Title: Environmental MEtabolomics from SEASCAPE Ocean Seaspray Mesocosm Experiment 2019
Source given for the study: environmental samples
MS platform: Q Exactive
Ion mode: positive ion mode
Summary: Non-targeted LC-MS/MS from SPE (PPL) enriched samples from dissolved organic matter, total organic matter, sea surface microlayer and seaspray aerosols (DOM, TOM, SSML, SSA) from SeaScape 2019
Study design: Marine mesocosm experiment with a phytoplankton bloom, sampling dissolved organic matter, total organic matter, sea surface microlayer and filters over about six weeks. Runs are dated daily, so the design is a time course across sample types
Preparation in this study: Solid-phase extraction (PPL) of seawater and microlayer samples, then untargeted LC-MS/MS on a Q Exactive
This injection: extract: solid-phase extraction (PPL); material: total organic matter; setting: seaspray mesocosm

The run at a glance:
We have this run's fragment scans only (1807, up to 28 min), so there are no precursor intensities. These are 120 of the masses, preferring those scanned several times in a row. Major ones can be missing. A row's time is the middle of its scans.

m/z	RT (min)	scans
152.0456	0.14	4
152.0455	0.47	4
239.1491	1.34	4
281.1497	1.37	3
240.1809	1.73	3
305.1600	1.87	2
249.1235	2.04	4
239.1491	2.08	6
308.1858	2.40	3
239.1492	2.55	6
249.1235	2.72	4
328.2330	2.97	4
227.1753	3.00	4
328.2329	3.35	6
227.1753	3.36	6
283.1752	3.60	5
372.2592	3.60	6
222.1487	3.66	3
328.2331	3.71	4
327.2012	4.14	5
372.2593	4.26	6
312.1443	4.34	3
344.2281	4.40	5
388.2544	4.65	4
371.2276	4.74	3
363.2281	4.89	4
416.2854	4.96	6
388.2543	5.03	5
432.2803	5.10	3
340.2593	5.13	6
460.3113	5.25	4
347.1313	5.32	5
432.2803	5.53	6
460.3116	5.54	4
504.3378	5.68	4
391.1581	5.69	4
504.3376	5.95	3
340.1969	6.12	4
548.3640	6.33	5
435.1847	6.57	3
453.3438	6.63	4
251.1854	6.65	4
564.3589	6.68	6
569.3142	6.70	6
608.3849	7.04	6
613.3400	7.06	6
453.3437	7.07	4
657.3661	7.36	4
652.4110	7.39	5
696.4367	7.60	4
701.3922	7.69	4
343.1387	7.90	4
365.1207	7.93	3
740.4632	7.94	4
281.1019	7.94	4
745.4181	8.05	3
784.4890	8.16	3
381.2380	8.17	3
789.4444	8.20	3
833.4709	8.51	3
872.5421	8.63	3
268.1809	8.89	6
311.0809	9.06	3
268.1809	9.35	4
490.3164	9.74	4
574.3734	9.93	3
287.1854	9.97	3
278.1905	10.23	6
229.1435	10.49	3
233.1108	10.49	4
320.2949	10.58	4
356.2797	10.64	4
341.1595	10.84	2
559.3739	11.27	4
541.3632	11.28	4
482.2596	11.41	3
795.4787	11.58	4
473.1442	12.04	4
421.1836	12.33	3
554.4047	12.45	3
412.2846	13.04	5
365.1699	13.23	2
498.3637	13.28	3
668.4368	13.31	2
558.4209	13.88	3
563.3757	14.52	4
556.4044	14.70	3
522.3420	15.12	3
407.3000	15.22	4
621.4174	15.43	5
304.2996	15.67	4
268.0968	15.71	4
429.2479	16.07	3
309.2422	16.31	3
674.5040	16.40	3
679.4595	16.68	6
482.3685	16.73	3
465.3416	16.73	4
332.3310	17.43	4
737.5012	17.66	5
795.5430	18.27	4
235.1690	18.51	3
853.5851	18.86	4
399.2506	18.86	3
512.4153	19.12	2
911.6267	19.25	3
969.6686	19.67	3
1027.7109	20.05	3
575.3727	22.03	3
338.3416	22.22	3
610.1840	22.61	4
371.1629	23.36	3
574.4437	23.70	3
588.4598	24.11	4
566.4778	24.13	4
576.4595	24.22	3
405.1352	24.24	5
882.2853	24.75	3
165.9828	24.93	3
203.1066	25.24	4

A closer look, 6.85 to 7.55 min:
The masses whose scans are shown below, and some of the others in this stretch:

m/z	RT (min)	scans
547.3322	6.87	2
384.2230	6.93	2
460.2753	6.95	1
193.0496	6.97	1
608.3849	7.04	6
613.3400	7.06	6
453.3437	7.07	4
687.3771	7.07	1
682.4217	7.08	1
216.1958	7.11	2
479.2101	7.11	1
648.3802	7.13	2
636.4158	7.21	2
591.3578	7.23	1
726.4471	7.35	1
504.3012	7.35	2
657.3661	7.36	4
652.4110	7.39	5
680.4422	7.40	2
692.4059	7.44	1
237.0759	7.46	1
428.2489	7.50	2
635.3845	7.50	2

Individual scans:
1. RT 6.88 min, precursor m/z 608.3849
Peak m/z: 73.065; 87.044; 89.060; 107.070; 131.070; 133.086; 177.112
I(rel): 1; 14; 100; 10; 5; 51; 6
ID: C26H54O14, seen as [M+NH4]+; assigned to HO-PEG13-OH, OCCOCCOCCOCCOCCOCCOCCOCCOCCOCCOCCOCCOCCO. (p = 0.97). Likely class: Organooxygen compounds.
Annotated peaks:
  87.044 C4H7O2+
  89.060 C4H9O2+ (piece *CCOCCO)
  107.070 C4H11O3+ (piece *OCCOCCO)
  131.070 C6H11O3+
  133.086 C6H13O3+ (piece *CCOCCOCCO)
  177.112 C8H17O4+ (piece *CCOCCOCCOCCO)
Possible structures for C26H54O14 [M+NH4]+ (probability):
  HO-PEG13-OH, OCCOCCOCCOCCOCCOCCOCCOCCOCCOCCOCCOCCOCCO, p=0.97
  not listed, p=0.03

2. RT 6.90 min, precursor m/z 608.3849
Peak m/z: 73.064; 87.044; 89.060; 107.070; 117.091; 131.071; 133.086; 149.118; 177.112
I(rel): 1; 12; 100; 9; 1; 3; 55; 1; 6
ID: Tentative: HO-PEG13-OH (C26H54O14, [M+NH4]+), OCCOCCOCCOCCOCCOCCOCCOCCOCCOCCOCCOCCOCCO, or a close isomer.
Annotated peaks:
  73.064 C4H9O+
  87.044 C4H7O2+
  89.060 C4H9O2+
  117.091 C6H13O2+
  133.086 C6H13O3+
  177.112 C8H17O4+

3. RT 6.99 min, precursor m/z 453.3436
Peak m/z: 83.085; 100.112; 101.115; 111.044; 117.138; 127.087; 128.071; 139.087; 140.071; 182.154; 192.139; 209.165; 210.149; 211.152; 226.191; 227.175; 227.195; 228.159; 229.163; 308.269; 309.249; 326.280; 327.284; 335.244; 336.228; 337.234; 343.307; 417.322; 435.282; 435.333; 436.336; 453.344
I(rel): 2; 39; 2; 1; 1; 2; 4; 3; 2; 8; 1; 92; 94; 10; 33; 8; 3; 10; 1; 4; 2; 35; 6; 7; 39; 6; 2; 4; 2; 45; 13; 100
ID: Ion formula C24H45N4O4+; adduct and structure open. (p = 1.00). Likely class: Lactams.
Annotated peaks:
  100.112 C6H14N+
  128.071 C6H10NO2+
  182.154 C11H20NO+
  209.165 C12H21N2O+
  210.149 C12H20NO2+
  226.191 C12H24N3O+
  227.175 C12H23N2O2+
  228.159 C12H22NO3+
  326.280 C18H36N3O2+
  335.244 C18H31N4O2+
  336.228 C18H30N3O3+
  417.322 C24H41N4O2+ loss of 2 H2O
  435.333 C24H43N4O3+ loss of H2O
  453.344 precursor

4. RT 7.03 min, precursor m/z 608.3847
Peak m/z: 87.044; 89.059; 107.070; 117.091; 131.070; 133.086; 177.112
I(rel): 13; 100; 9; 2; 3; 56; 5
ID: C26H54O14, seen as [M+NH4]+; assigned to HO-PEG13-OH, OCCOCCOCCOCCOCCOCCOCCOCCOCCOCCOCCOCCOCCO. (p = 0.97). Likely class: Organooxygen compounds.
Annotated peaks:
  87.044 C4H7O2+
  89.059 C4H9O2+ (piece *CCOCCO)
  107.070 C4H11O3+ (piece *OCCOCCO)
  133.086 C6H13O3+ (piece *CCOCCOCCO)
  177.112 C8H17O4+ (piece *CCOCCOCCOCCO)
Possible structures for C26H54O14 [M+NH4]+ (probability):
  HO-PEG13-OH, OCCOCCOCCOCCOCCOCCOCCOCCOCCOCCOCCOCCOCCO, p=0.97
  not listed, p=0.03

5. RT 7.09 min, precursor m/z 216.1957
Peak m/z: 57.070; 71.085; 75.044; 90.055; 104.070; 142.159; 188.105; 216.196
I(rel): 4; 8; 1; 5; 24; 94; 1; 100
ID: Ion formula C12H26NO2+; adduct and structure open. (p = 1.00).
Annotated peaks:
  71.085 C5H11+
  90.055 C3H8NO2+
  104.070 C4H10NO2+
  142.159 C9H20N+ loss of C3H6O2
  216.196 precursor

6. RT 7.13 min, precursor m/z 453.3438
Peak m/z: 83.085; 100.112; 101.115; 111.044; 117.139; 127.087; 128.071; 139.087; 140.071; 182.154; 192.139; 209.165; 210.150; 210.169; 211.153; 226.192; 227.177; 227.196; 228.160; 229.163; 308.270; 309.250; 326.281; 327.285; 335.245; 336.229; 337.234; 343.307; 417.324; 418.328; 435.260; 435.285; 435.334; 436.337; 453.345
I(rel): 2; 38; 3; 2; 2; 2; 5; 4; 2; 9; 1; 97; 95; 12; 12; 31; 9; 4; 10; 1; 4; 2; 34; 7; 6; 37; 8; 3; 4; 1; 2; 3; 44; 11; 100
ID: Ion formula C24H45N4O4+; adduct and structure open. (p = 1.00).
Annotated peaks:
  100.112 C6H14N+
  128.071 C6H10NO2+
  139.087 C7H11N2O+
  182.154 C11H20NO+
  209.165 C12H21N2O+
  226.192 C12H24N3O+
  308.270 C18H34N3O+
  336.229 C18H30N3O3+
  435.334 C24H43N4O3+ loss of H2O
  453.345 precursor

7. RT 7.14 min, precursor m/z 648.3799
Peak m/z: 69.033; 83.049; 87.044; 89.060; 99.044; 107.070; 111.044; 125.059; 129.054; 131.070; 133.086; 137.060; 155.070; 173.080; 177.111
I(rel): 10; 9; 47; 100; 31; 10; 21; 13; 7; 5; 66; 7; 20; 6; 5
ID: C28H58NO15+; most likely C28H54O15 as [M+NH4]+. No structure assigned. (p = 0.95).
Annotated peaks:
  69.033 C4H5O+
  83.049 C5H7O+
  87.044 C4H7O2+
  89.060 C4H9O2+
  99.044 C5H7O2+
  107.070 C4H11O3+
  111.044 C6H7O2+
  125.059 C7H9O2+
  129.054 C6H9O3+
  131.070 C6H11O3+
  133.086 C6H13O3+
  137.060 C8H9O2+
  155.070 C8H11O3+
  173.080 C8H13O4+
  177.111 C8H17O4+
Possible structures for C28H54O15 [M+NH4]+ (probability):
  OCCOCCOCCOCCOCCOCCOC1COC2C(OCCOCCOCCOCCOCCO)COC12 (in silico), p=0.14
  not listed, p=0.86

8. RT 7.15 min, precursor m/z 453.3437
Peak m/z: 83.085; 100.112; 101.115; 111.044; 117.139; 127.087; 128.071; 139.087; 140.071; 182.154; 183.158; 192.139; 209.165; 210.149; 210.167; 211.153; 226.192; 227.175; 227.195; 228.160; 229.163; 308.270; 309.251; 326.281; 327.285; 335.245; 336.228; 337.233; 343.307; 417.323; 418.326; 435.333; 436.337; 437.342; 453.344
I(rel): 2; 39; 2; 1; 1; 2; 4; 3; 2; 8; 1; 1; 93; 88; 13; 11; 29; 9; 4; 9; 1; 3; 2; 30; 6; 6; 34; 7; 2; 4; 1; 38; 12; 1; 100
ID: Ion formula C24H45N4O4+; adduct and structure open. (p = 1.00).
Annotated peaks:
  100.112 C6H14N+
  128.071 C6H10NO2+
  182.154 C11H20NO+
  209.165 C12H21N2O+
  210.149 C12H20NO2+
  226.192 C12H24N3O+
  227.175 C12H23N2O2+
  228.160 C12H22NO3+
  326.281 C18H36N3O2+
  335.245 C18H31N4O2+
  336.228 C18H30N3O3+
  435.333 C24H43N4O3+ loss of H2O
  453.344 precursor

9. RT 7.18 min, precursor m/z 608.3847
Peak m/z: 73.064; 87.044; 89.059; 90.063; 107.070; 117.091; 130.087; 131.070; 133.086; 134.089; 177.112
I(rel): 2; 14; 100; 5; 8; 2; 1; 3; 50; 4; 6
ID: C26H54O14, [M+NH4]+: HO-PEG13-OH or an isomer (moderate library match). OCCOCCOCCOCCOCCOCCOCCOCCOCCOCCOCCOCCOCCO.
Annotated peaks:
  73.064 C4H9O+
  87.044 C4H7O2+
  89.059 C4H9O2+
  117.091 C6H13O2+
  133.086 C6H13O3+
  177.112 C8H17O4+

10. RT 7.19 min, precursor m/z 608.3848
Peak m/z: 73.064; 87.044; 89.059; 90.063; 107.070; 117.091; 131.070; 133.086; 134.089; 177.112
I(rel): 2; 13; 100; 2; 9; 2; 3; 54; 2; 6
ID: Level 3: C26H54O14 | [M+NH4]+ | HO-PEG13-OH or isomer | OCCOCCOCCOCCOCCOCCOCCOCCOCCOCCOCCOCCOCCO.
Annotated peaks:
  73.064 C4H9O+
  87.044 C4H7O2+
  89.059 C4H9O2+
  117.091 C6H13O2+
  133.086 C6H13O3+
  177.112 C8H17O4+

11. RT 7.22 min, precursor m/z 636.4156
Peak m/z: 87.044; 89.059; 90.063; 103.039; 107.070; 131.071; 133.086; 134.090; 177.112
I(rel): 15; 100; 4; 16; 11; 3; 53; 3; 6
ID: C28H62NO14+; most likely C28H58O14 as [M+NH4]+. No structure assigned. (p = 0.93). Likely class: Organooxygen compounds.
Annotated peaks:
  87.044 C4H7O2+
  89.059 C4H9O2+
  103.039 C4H7O3+
  107.070 C4H11O3+
  133.086 C6H13O3+
  177.112 C8H17O4+
Possible structures for C28H58O14 [M+NH4]+ (probability):
  CCOCCOCCOCCOCCOCCOCCOCCOCCOCCOCCOCCOCCOCCO, p=0.19
  OCCOCCOCCOCCOCCOCCOCCCCOCCOCCOCCOCCOCCOCCO (in silico), p=0.13
  not listed, p=0.68

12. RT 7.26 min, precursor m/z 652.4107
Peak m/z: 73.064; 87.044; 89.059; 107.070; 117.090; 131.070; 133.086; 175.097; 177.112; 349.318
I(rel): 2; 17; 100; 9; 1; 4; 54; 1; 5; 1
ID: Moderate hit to HO-PEG14-OH, C(COCCOCCOCCOCCOCCOCCOCCOCCOCCO)OCCOCCOCCOCCO; C28H58O15 as [M+NH4]+. The formula is firmer than the structure.
Annotated peaks:
  73.064 C4H9O+
  87.044 C4H7O2+
  89.059 C4H9O2+
  117.090 C6H13O2+
  131.070 C6H11O3+
  133.086 C6H13O3+
  175.097 C8H15O4+
  177.112 C8H17O4+

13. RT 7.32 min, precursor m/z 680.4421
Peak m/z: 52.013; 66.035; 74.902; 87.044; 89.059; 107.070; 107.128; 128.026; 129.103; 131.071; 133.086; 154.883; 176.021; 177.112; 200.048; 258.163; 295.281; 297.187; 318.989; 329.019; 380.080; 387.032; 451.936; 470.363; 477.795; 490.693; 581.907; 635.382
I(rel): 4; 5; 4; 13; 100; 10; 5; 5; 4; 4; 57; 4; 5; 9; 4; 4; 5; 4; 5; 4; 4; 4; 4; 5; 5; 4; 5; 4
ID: Tentatively OCCOCCOCCOCCOCCOCCOCCCCOCCOCCOCCOCCOCCOCCOCCO or a related isomer (C30H62O15, [M+NH4]+). (p = 0.51). Likely class: Organooxygen compounds.
Annotated peaks:
  87.044 C4H7O2+
  89.059 C4H9O2+
  107.070 C4H11O3+
  131.071 C6H11O3+
  133.086 C6H13O3+
  177.112 C8H17O4+
  635.382 C28H59O15+ loss of C2H7N

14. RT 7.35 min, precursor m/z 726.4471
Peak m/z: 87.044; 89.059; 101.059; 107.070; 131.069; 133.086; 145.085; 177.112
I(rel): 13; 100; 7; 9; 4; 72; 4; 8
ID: C31H68NO17+; most likely C31H64O17 as [M+NH4]+. No structure assigned. (p = 0.81). Likely class: Glycerolipids.
Annotated peaks:
  87.044 C4H7O2+
  89.059 C4H9O2+
  101.059 C5H9O2+
  107.070 C4H11O3+
  133.086 C6H13O3+
  145.085 C7H13O3+
  177.112 C8H17O4+
Possible structures for C31H64O17 [M+NH4]+ (probability):
  OCCOCCOCCOCCOCCOCCOCCOCC(O)COCCOCCOCCOCCOCCOCCOCCO (in silico), p=0.07
  OCCOCCOCCOCCOCCOCCOCCOCCOCC(O)COCCOCCOCCOCCOCCOCCO (in silico), p=0.03
  not listed, p=0.90

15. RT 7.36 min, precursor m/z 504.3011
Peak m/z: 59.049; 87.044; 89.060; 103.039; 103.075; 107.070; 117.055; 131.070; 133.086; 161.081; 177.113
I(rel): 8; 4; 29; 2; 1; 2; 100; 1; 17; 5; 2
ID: Likely COC(=O)COCCOCCOCCOCCOCCOCCOCCOCCOCCO (C21H42O12, [M+NH4]+). (p = 0.79). Likely class: Carboxylic acids and derivatives.
Annotated peaks:
  59.049 C3H7O+
  87.044 C4H7O2+
  89.060 C4H9O2+ (piece *CCOCCO)
  117.055 C5H9O3+
  133.086 C6H13O3+ (piece *CCOCCOCCO)
  161.081 C7H13O4+
Possible structures for C21H42O12 [M+NH4]+ (probability):
  COC(=O)COCCOCCOCCOCCOCCOCCOCCOCCOCCO, p=0.79
  not listed, p=0.21

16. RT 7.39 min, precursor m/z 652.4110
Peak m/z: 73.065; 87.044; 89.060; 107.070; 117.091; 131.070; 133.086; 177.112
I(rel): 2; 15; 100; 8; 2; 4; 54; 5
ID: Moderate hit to HO-PEG14-OH, OCCOCCOCCOCCOCCOCCOCCOCCOCCOCCOCCOCCOCCOCCO; C28H58O15 as [M+NH4]+. The formula is firmer than the structure.
Annotated peaks:
  73.065 C4H9O+
  87.044 C4H7O2+
  89.060 C4H9O2+
  117.091 C6H13O2+
  131.070 C6H11O3+
  133.086 C6H13O3+
  177.112 C8H17O4+

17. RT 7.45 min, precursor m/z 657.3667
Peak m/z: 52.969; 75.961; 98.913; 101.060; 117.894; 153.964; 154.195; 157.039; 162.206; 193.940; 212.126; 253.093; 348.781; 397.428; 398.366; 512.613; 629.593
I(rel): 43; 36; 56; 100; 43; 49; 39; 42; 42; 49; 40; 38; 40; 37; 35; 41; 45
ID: Comes out with scan 12, and the two masses fit one molecule, C28H58O15, as [M+NH4]+ there and [M+Na]+ here. So this ion is probably C28H58NaO15+.

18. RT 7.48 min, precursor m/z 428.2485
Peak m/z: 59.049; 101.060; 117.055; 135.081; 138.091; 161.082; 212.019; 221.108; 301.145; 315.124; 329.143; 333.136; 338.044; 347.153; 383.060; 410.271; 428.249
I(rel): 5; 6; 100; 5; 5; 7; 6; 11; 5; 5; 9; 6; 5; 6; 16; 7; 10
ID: C18H38NO10+; most likely C18H34O10 as [M+NH4]+. No structure assigned. A better scan would help confirm this. (p = 0.77).
Annotated peaks:
  59.049 C3H7O+
  101.060 C5H9O2+
  117.055 C5H9O3+
  135.081 C9H11O+
  161.082 C7H13O4+
  329.143 C12H25O10+ loss of C6H13N
  428.249 precursor
Possible structures for C18H34O10 [M+NH4]+ (probability):
  CCOC(=O)CCOCCOCCOCCOCCOCCOCC(=O)OC, p=0.31
  not listed, p=0.69

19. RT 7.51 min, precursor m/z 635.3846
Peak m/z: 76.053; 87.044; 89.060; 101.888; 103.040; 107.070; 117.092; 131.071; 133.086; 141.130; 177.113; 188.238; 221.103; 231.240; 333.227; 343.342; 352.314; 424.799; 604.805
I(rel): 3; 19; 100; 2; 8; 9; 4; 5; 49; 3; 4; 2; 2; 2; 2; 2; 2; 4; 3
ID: Tentatively HO-PEG14-OH, OCCOCCOCCOCCOCCOCCOCCOCCOCCOCCOCCOCCOCCOCCO (C28H58O15, [M+H]+). (p = 0.60). Likely class: Organooxygen compounds.
Annotated peaks:
  87.044 C4H7O2+
  89.060 C4H9O2+
  103.040 C4H7O3+
  107.070 C4H11O3+
  117.092 C6H13O2+
  131.071 C6H11O3+
  133.086 C6H13O3+
  177.113 C8H17O4+
Possible structures for C28H58O15 [M+H]+ (probability):
  HO-PEG14-OH, OCCOCCOCCOCCOCCOCCOCCOCCOCCOCCOCCOCCOCCOCCO, p=0.60
  not listed, p=0.40

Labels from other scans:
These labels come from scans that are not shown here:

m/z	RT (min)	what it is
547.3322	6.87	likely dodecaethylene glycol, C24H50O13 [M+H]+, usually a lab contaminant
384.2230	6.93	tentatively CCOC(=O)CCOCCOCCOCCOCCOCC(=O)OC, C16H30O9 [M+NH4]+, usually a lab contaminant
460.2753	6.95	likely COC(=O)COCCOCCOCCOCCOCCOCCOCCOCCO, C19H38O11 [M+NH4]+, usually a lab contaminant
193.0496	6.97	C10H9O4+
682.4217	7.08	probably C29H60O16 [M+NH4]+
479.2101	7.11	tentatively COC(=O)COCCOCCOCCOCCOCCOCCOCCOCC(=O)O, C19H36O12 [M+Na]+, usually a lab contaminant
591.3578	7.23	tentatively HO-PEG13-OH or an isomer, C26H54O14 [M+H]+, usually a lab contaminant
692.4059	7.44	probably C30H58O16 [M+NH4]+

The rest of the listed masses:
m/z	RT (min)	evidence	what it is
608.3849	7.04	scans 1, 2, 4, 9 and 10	HO-PEG13-OH, C26H54O14 [M+NH4]+, usually a lab contaminant
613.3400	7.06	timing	probably [M+Na]+ of the molecule that gives 608.3849 (HO-PEG13-OH), usually a lab contaminant
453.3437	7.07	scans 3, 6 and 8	C24H45N4O4+
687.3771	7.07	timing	probably [M+Na]+ of the molecule that gives 682.4217 (C29H60O16)
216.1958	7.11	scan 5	C12H26NO2+
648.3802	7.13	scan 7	probably C28H54O15 [M+NH4]+
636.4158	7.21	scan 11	probably C28H58O14 [M+NH4]+, in a PEG-type series, so probably a contaminant
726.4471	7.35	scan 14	probably C31H64O17 [M+NH4]+
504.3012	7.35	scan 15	likely COC(=O)COCCOCCOCCOCCOCCOCCOCCOCCOCCO, C21H42O12 [M+NH4]+, usually a lab contaminant
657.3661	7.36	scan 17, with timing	probably [M+Na]+ of the molecule that gives 652.4110 (tentatively HO-PEG14-OH or an isomer), usually a lab contaminant
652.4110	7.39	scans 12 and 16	tentatively HO-PEG14-OH or an isomer, C28H58O15 [M+NH4]+, usually a lab contaminant
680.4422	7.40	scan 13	tentatively OCCOCCOCCOCCOCCOCCOCCCCOCCOCCOCCOCCOCCOCCOCCO or an isomer, C30H62O15 [M+NH4]+, usually a lab contaminant
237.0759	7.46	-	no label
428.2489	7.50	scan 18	probably C18H34O10 [M+NH4]+
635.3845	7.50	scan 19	tentatively HO-PEG14-OH, C28H58O15 [M+H]+, usually a lab contaminant

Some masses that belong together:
- At 7.04 min, 2 masses probably come from one molecule, HO-PEG13-OH (C26H54O14), usually a lab contaminant: 608.3849 [M+NH4]+ and 613.3400 [M+Na]+.
- At 7.08 min, 2 masses probably come from one molecule, C29H60O16: 682.4217 [M+NH4]+ and 687.3771 [M+Na]+.
- At 7.39 min, 2 masses probably come from one molecule, tentatively HO-PEG14-OH or an isomer (C28H58O15), usually a lab contaminant: 652.4110 [M+NH4]+ and 657.3661 [M+Na]+.